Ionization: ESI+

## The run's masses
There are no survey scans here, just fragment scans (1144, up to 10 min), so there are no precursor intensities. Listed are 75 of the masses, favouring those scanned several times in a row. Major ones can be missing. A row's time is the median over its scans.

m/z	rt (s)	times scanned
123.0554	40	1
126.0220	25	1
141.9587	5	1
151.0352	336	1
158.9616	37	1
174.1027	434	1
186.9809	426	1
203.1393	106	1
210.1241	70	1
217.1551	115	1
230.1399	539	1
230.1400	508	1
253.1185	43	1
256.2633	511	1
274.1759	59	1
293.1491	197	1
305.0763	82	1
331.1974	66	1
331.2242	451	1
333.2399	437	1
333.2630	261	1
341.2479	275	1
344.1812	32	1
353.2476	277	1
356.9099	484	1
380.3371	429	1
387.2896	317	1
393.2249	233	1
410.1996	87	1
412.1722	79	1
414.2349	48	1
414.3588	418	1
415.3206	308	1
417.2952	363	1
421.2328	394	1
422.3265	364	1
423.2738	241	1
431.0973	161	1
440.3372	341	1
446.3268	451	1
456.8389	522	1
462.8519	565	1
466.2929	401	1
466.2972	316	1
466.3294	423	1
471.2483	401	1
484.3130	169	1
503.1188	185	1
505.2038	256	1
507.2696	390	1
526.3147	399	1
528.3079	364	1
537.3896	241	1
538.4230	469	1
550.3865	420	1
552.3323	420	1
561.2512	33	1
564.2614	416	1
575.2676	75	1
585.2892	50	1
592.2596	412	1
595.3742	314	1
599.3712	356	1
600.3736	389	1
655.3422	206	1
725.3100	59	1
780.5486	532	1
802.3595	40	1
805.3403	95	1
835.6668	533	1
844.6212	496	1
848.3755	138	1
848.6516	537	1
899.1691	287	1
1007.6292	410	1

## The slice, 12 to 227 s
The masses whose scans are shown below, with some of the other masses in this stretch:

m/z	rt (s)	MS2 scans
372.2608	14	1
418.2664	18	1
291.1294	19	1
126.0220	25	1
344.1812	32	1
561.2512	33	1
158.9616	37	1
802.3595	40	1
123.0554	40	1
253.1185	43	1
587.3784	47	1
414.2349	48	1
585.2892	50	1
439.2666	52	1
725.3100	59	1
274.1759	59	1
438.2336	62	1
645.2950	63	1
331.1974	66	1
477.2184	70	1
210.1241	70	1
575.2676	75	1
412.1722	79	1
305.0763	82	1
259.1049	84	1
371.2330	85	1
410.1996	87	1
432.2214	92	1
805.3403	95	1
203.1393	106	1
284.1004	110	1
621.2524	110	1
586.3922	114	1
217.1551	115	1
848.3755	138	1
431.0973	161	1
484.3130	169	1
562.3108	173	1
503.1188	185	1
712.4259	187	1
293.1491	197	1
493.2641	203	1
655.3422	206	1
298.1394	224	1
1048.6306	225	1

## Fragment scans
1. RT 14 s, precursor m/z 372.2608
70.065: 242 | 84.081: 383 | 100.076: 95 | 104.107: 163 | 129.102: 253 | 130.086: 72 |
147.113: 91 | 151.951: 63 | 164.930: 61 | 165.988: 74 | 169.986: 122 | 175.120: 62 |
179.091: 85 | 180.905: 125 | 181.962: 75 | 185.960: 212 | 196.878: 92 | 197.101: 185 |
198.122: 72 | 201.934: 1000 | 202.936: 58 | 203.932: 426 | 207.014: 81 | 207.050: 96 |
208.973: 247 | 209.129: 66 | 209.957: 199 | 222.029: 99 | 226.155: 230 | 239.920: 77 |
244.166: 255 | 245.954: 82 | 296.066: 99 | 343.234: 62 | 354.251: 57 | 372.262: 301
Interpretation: Low-mass fragments fit 147.113 C6H15N2O2+, 130.086 C6H12NO2+, 104.107 C5H14NO+, 100.076 C5H10NO+, 84.081 C5H10N+, 70.065 C4H8N+.

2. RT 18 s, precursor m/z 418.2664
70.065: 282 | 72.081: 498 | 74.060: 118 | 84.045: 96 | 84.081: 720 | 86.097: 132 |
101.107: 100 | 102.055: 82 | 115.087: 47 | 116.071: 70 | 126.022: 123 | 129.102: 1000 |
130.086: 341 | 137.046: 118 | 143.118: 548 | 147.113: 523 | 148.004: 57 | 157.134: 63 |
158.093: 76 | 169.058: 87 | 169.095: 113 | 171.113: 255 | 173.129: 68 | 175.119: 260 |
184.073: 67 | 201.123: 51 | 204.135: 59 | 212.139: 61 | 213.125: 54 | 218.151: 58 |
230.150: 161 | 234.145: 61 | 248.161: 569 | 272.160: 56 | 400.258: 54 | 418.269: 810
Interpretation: Tentative composition C18H36N5O6+.
Assigned peaks: m/z 70.065 C4H8N+; m/z 72.081 C4H10N+; m/z 74.060 C3H8NO+; m/z 84.045 C4H6NO+; m/z 84.081 C5H10N+; m/z 86.097 C5H12N+; m/z 101.107 C5H13N2+; m/z 102.055 C4H8NO2+; m/z 115.087 C5H11N2O+; m/z 116.071 C5H10NO2+; m/z 129.102 C6H13N2O+; m/z 130.086 C6H12NO2+; m/z 137.046 C5H5N4O+; m/z 143.118 C7H15N2O+; m/z 147.113 C6H15N2O2+; m/z 157.134 C8H17N2O+; m/z 158.093 C6H12N3O2+; m/z 169.095 C6H11N5O+•; m/z 171.113 C8H15N2O2+; m/z 173.129 C8H17N2O2+; m/z 175.119 C6H15N4O2+; m/z 201.123 C9H17N2O3+; m/z 204.135 C8H18N3O3+; m/z 212.139 C10H18N3O2+; m/z 213.125 C10H17N2O3+; m/z 230.150 C10H20N3O3+; m/z 234.145 C9H20N3O4+; m/z 248.161 C10H22N3O4+; m/z 272.160 C12H22N3O4+; m/z 418.269 C18H36N5O6+ (precursor)

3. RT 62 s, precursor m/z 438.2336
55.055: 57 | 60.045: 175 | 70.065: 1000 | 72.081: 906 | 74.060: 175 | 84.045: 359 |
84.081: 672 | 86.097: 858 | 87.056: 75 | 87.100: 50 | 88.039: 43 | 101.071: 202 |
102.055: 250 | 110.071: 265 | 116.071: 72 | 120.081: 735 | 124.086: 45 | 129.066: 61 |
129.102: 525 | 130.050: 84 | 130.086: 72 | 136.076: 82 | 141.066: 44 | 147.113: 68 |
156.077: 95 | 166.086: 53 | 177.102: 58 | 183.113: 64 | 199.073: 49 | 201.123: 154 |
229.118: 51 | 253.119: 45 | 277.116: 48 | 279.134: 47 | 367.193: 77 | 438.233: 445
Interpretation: C18H33N5NaO6+; most likely C18H33N5O6 as [M+Na]+. No structure assigned.
Assigned peaks: m/z 55.055 C4H7+; m/z 60.045 C2H6NO+; m/z 70.065 C4H8N+; m/z 72.081 C4H10N+; m/z 74.060 C3H8NO+; m/z 84.045 C4H6NO+; m/z 84.081 C5H10N+; m/z 86.097 C5H12N+; m/z 87.056 C3H7N2O+; m/z 88.039 C3H6NO2+; m/z 101.071 C4H9N2O+; m/z 102.055 C4H8NO2+; m/z 110.071 C5H8N3+; m/z 116.071 C5H10NO2+; m/z 120.081 C8H10N+; m/z 129.066 C5H9N2O2+; m/z 129.102 C6H13N2O+; m/z 130.050 C5H8NO3+; m/z 130.086 C6H12NO2+; m/z 136.076 C8H10NO+; m/z 141.066 C6H9N2O2+; m/z 147.113 C6H15N2O2+; m/z 156.077 C6H10N3O2+; m/z 166.086 C9H12NO2+; m/z 177.102 C10H13N2O+; m/z 183.113 C9H15N2O2+; m/z 199.073 C11H12NaO2+; m/z 201.123 C9H17N2O3+; m/z 229.118 C10H17N2O4+; m/z 253.119 C12H17N2O4+; m/z 277.116 C12H18N2NaO4+; m/z 279.134 C14H19N2O4+; m/z 438.233 C18H33N5NaO6+ (precursor)

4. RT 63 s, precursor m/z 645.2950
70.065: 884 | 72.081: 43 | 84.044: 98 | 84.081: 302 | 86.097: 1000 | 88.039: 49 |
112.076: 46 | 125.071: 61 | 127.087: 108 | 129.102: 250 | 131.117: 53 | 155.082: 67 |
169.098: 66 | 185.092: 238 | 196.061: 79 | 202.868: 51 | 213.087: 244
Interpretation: Low-mass fragments fit 169.098 C8H13N2O2+, 155.082 C7H11N2O2+, 129.102 C6H13N2O+, 127.087 C6H11N2O+, 125.071 C6H9N2O+, 86.097 C5H12N+, 84.081 C5H10N+, 84.044 C4H6NO+, 70.065 C4H8N+.

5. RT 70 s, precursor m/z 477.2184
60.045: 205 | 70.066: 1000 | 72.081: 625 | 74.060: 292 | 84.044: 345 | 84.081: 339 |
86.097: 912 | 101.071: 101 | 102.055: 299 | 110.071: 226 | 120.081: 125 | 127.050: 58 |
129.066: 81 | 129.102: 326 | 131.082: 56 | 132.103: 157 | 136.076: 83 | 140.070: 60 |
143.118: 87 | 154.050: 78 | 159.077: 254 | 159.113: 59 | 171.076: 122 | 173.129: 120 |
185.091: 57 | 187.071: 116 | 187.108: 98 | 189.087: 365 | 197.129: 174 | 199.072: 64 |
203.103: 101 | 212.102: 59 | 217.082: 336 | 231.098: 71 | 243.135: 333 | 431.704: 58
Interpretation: Tentative composition C19H33N4O10+. The call may need more than this one scan.
Assigned peaks: m/z 60.045 C2H6NO+; m/z 70.066 C4H8N+; m/z 72.081 C4H10N+; m/z 74.060 C3H8NO+; m/z 84.044 C4H6NO+; m/z 84.081 C5H10N+; m/z 86.097 C5H12N+; m/z 101.071 C4H9N2O+; m/z 102.055 C4H8NO2+; m/z 110.071 C5H8N3+; m/z 120.081 C8H10N+; m/z 127.050 C5H7N2O2+; m/z 129.066 C5H9N2O2+; m/z 129.102 C6H13N2O+; m/z 131.082 C5H11N2O2+; m/z 132.103 C6H14NO2+; m/z 136.076 C8H10NO+; m/z 143.118 C7H15N2O+; m/z 154.050 C7H8NO3+; m/z 159.077 C6H11N2O3+; m/z 159.113 C7H15N2O2+; m/z 171.076 C7H11N2O3+; m/z 173.129 C8H17N2O2+; m/z 185.091 C8H13N2O3+; m/z 187.071 C7H11N2O4+; m/z 187.108 C8H15N2O3+; m/z 189.087 C7H13N2O4+; m/z 197.129 C10H17N2O2+; m/z 199.072 C8H11N2O4+; m/z 203.103 C8H15N2O4+; m/z 217.082 C8H13N2O5+; m/z 231.098 C9H15N2O5+; m/z 243.135 C11H19N2O4+

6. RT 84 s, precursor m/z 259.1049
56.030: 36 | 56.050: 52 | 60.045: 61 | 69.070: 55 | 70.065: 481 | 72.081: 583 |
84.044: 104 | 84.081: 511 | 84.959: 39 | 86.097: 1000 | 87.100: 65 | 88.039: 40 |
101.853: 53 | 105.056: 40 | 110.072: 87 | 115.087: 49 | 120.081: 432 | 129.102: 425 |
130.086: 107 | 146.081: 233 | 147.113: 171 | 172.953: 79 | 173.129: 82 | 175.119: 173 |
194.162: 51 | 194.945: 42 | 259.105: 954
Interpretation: C12H16N2NaO3+; most likely C12H16N2O3 as [M+Na]+. No structure assigned. This ion alone may not settle the call.
Assigned peaks: m/z 56.050 C3H6N+; m/z 60.045 C2H6NO+; m/z 69.070 C5H9+; m/z 70.065 C4H8N+; m/z 72.081 C4H10N+; m/z 84.044 C4H6NO+; m/z 84.081 C5H10N+; m/z 86.097 C5H12N+; m/z 115.087 C5H11N2O+; m/z 120.081 C8H10N+; m/z 129.102 C6H13N2O+; m/z 130.086 C6H12NO2+; m/z 146.081 C6H12NO3+; m/z 259.105 C12H16N2NaO3+ (precursor)

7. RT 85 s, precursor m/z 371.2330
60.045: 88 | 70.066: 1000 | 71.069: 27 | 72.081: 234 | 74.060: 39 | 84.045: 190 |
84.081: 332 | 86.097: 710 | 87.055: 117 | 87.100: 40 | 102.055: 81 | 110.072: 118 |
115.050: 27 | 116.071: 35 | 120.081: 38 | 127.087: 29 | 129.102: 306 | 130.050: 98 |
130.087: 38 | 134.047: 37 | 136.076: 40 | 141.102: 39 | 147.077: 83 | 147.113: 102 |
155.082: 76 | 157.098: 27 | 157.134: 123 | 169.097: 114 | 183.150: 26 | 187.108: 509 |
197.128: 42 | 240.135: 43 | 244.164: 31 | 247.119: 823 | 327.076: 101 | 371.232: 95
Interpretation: Formula candidates: C22H31N2O3+, score 0.70. If right, neutral C22H30N2O3, [M+H]+. Under C22H31N2O3+: fragments: 197.128 C10H17N2O2+, 187.108 C8H15N2O3+, 169.097 C8H13N2O2+, 157.134 C8H17N2O+, 155.082 C7H11N2O2+, 147.113 C6H15N2O2+, 147.077 C5H11N2O3+, 130.050 C5H8NO3+, 129.102 C6H13N2O+, 102.055 C4H8NO2+, 87.055 C3H7N2O+, 86.097 C5H12N+, 84.081 C5H10N+, 84.045 C4H6NO+, 72.081 C4H10N+, 70.066 C4H8N+, 60.045 C2H6NO+.

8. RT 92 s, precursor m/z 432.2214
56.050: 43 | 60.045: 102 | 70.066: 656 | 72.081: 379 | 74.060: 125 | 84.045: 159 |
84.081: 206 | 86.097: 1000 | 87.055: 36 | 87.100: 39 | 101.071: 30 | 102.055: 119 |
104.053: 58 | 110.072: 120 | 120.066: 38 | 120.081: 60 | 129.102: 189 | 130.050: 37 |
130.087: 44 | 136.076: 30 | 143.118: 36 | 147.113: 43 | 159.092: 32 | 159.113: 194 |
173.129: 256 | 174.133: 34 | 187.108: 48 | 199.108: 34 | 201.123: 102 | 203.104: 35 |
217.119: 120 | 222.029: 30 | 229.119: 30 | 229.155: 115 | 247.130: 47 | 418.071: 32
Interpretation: Low-mass fragments fit 159.113 C7H15N2O2+, 120.081 C8H10N+, 110.072 C5H8N3+, 102.055 C4H8NO2+, 86.097 C5H12N+, 84.081 C5H10N+, 84.045 C4H6NO+, 74.060 C3H8NO+, 72.081 C4H10N+, 70.066 C4H8N+, 60.045 C2H6NO+.

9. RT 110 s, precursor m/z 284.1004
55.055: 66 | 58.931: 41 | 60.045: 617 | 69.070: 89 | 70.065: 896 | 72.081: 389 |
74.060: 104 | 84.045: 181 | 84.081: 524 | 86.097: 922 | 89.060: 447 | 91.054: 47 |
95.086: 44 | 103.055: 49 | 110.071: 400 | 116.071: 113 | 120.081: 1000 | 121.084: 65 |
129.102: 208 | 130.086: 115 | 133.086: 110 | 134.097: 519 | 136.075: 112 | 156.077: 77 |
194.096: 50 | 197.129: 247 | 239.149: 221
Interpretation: Low-mass fragments fit 134.097 C9H12N+, 130.086 C6H12NO2+, 129.102 C6H13N2O+, 120.081 C8H10N+, 116.071 C5H10NO2+, 110.071 C5H8N3+, 89.060 C4H9O2+, 86.097 C5H12N+, 84.081 C5H10N+, 84.045 C4H6NO+, 74.060 C3H8NO+, 72.081 C4H10N+, 70.065 C4H8N+, 69.070 C5H9+, 60.045 C2H6NO+, 55.055 C4H7+.

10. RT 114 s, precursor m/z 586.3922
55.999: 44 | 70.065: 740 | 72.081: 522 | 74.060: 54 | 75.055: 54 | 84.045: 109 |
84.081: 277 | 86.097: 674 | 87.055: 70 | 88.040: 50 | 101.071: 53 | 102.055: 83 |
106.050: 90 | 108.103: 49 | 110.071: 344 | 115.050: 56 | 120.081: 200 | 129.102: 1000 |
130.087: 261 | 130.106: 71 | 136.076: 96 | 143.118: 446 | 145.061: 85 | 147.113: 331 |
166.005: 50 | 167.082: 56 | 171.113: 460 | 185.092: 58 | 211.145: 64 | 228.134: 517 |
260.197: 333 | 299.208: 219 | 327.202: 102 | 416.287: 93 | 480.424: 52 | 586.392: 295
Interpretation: Tentatively CCC(C)C(NC(=O)C(CC(C)C)NC(=O)CNC(=O)C(N)C(C)C)C(=O)NCC(=O)NC(CCCCN)C(=O)O or a related isomer (C27H51N7O7, [M+H]+).
Assigned peaks: m/z 70.065 C4H8N+; m/z 72.081 C4H10N+; m/z 74.060 C3H8NO+; m/z 75.055 C2H7N2O+; m/z 84.045 C4H6NO+; m/z 84.081 C5H10N+; m/z 86.097 C5H12N+; m/z 87.055 C3H7N2O+; m/z 88.040 C3H6NO2+; m/z 101.071 C4H9N2O+; m/z 102.055 C4H8NO2+; m/z 106.050 C3H8NO3+; m/z 110.071 C5H8N3+; m/z 115.050 C4H7N2O2+; m/z 120.081 C8H10N+; m/z 129.102 C6H13N2O+; m/z 130.087 C6H12NO2+; m/z 136.076 C8H10NO+; m/z 143.118 C7H15N2O+; m/z 145.061 C5H9N2O3+; m/z 147.113 C6H15N2O2+; m/z 167.082 C8H11N2O2+; m/z 171.113 C8H15N2O2+; m/z 185.092 C8H13N2O3+; m/z 211.145 C11H19N2O2+; m/z 228.134 C10H18N3O3+; m/z 260.197 C12H26N3O3+; m/z 299.208 C14H27N4O3+; m/z 327.202 C15H27N4O4+; m/z 416.287 C19H38N5O5+; m/z 586.392 C27H52N7O7+ (precursor)

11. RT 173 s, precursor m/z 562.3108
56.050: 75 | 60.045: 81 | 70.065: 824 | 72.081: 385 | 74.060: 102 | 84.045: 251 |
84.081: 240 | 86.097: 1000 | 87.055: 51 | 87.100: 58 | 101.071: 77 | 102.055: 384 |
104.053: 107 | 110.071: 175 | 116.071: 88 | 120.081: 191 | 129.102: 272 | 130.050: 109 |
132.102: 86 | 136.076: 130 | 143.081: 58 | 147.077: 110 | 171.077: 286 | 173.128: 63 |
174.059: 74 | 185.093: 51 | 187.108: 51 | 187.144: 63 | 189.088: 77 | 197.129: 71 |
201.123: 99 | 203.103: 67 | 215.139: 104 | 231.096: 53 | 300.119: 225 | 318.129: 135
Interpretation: Tentative composition C24H44N5O10+.
Assigned peaks: m/z 56.050 C3H6N+; m/z 60.045 C2H6NO+; m/z 70.065 C4H8N+; m/z 72.081 C4H10N+; m/z 74.060 C3H8NO+; m/z 84.045 C4H6NO+; m/z 84.081 C5H10N+; m/z 86.097 C5H12N+; m/z 87.055 C3H7N2O+; m/z 101.071 C4H9N2O+; m/z 102.055 C4H8NO2+; m/z 110.071 C5H8N3+; m/z 116.071 C5H10NO2+; m/z 120.081 C8H10N+; m/z 129.102 C6H13N2O+; m/z 130.050 C5H8NO3+; m/z 132.102 C6H14NO2+; m/z 136.076 C8H10NO+; m/z 143.081 C6H11N2O2+; m/z 147.077 C5H11N2O3+; m/z 171.077 C7H11N2O3+; m/z 173.128 C8H17N2O2+; m/z 185.093 C8H13N2O3+; m/z 187.108 C8H15N2O3+; m/z 187.144 C9H19N2O2+; m/z 189.088 C7H13N2O4+; m/z 197.129 C10H17N2O2+; m/z 201.123 C9H17N2O3+; m/z 203.103 C8H15N2O4+; m/z 215.139 C10H19N2O3+; m/z 300.119 C12H18N3O6+; m/z 318.129 C12H20N3O7+

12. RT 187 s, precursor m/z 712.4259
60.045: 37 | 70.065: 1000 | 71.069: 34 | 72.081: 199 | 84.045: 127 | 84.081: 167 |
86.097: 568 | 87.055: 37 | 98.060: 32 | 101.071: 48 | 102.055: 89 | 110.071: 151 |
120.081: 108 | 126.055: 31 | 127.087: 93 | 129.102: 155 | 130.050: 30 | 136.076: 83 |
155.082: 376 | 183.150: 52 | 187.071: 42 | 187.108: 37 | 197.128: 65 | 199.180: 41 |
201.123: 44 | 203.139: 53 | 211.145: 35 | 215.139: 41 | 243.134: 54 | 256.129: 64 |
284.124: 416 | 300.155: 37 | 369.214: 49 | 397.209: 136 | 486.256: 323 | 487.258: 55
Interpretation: C33H58N7O10+; most likely C33H57N7O10 as [M+H]+. No structure assigned.
Assigned peaks: m/z 70.065 C4H8N+; m/z 72.081 C4H10N+; m/z 84.045 C4H6NO+; m/z 84.081 C5H10N+; m/z 86.097 C5H12N+; m/z 101.071 C4H9N2O+; m/z 102.055 C4H8NO2+; m/z 110.071 C5H8N3+; m/z 120.081 C8H10N+; m/z 127.087 C6H11N2O+; m/z 129.102 C6H13N2O+; m/z 136.076 C8H10NO+; m/z 155.082 C7H11N2O2+; m/z 183.150 C10H19N2O+; m/z 187.071 C7H11N2O4+; m/z 197.128 C10H17N2O2+; m/z 199.180 C11H23N2O+; m/z 201.123 C9H17N2O3+; m/z 203.139 C9H19N2O3+; m/z 215.139 C10H19N2O3+; m/z 243.134 C11H19N2O4+; m/z 256.129 C11H18N3O4+; m/z 284.124 C12H18N3O5+; m/z 369.214 C17H29N4O5+; m/z 397.209 C18H29N4O6+; m/z 486.256 C21H36N5O8+

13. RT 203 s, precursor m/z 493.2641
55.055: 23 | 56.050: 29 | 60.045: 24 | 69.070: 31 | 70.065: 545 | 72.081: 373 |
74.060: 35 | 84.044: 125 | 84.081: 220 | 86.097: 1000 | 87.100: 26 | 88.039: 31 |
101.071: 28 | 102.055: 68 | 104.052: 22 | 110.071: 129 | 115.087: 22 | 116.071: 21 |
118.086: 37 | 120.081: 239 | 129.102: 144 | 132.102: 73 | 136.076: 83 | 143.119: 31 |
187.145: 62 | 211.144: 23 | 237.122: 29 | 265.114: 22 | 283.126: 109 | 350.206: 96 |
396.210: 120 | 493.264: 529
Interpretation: C22H38N4NaO7+; most likely C22H38N4O7 as [M+Na]+. No structure assigned. This scan alone may not settle the call.
Assigned peaks: m/z 70.065 C4H8N+; m/z 72.081 C4H10N+; m/z 84.044 C4H6NO+; m/z 84.081 C5H10N+; m/z 86.097 C5H12N+; m/z 102.055 C4H8NO2+; m/z 110.071 C5H8N3+; m/z 120.081 C8H10N+; m/z 129.102 C6H13N2O+; m/z 132.102 C6H14NO2+; m/z 136.076 C8H10NO+; m/z 350.206 C16H29N3NaO4+; m/z 396.210 C17H31N3NaO6+ (C5H7NO lost); m/z 493.264 C22H38N4NaO7+ (precursor)

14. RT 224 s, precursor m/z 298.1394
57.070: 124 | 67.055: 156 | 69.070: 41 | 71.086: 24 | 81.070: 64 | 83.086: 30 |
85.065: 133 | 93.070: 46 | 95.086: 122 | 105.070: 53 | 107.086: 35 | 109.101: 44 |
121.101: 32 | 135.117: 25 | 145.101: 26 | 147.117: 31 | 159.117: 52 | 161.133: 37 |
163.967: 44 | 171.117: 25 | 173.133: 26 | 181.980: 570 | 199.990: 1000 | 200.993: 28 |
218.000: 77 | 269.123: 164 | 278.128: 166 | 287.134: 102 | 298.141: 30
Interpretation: Low-mass fragments fit 159.117 C12H15+, 105.070 C8H9+, 95.086 C7H11+, 85.065 C5H9O+, 81.070 C6H9+, 67.055 C5H7+, 57.070 C4H9+.

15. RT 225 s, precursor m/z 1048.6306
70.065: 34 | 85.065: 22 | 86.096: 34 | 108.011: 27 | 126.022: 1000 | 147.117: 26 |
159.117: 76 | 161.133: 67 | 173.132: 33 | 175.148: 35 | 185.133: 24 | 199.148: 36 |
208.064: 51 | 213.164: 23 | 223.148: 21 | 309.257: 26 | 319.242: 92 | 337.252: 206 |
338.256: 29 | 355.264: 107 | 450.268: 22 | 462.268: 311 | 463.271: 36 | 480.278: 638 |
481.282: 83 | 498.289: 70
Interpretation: Low-mass fragments fit 161.133 C12H17+, 159.117 C12H15+.

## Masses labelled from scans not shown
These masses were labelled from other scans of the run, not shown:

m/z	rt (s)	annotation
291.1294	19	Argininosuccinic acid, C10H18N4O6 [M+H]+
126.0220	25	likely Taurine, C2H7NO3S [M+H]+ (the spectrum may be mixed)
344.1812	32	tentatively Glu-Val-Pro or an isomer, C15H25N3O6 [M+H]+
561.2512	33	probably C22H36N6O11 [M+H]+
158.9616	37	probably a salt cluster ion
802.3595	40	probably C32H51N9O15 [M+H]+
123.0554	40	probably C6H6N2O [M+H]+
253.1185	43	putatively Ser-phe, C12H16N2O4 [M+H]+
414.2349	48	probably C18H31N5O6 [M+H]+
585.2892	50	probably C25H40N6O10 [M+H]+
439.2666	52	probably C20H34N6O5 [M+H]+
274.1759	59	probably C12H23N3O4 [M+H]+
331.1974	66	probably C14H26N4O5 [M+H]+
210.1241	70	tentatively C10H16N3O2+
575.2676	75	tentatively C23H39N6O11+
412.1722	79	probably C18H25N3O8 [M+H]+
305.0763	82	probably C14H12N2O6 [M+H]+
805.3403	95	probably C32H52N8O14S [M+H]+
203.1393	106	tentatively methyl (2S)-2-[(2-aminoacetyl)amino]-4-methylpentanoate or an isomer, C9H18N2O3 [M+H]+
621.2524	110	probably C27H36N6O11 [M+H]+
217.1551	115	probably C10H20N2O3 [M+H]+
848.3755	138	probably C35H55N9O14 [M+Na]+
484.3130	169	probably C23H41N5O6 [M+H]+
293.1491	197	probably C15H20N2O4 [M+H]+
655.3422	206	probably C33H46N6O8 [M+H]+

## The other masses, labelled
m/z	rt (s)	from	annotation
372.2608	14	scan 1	unknown
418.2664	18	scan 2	tentatively C18H36N5O6+
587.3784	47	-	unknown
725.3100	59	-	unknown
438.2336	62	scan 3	probably C18H33N5O6 [M+Na]+
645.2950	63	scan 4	unknown
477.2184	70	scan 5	tentatively C19H33N4O10+
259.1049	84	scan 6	probably C12H16N2O3 [M+Na]+
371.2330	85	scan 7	unknown
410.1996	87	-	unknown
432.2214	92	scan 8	unknown
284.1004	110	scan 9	unknown
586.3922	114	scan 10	tentatively CCC(C)C(NC(=O)C(CC(C)C)NC(=O)CNC(=O)C(N)C(C)C)C(=O)NCC(=O)NC(CCCCN)C(=O)O or an isomer, C27H51N7O7 [M+H]+
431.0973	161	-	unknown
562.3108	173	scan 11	tentatively C24H44N5O10+
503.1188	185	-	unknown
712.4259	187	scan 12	probably C33H57N7O10 [M+H]+
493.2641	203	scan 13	probably C22H38N4O7 [M+Na]+
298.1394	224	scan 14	unknown
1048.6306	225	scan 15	unknown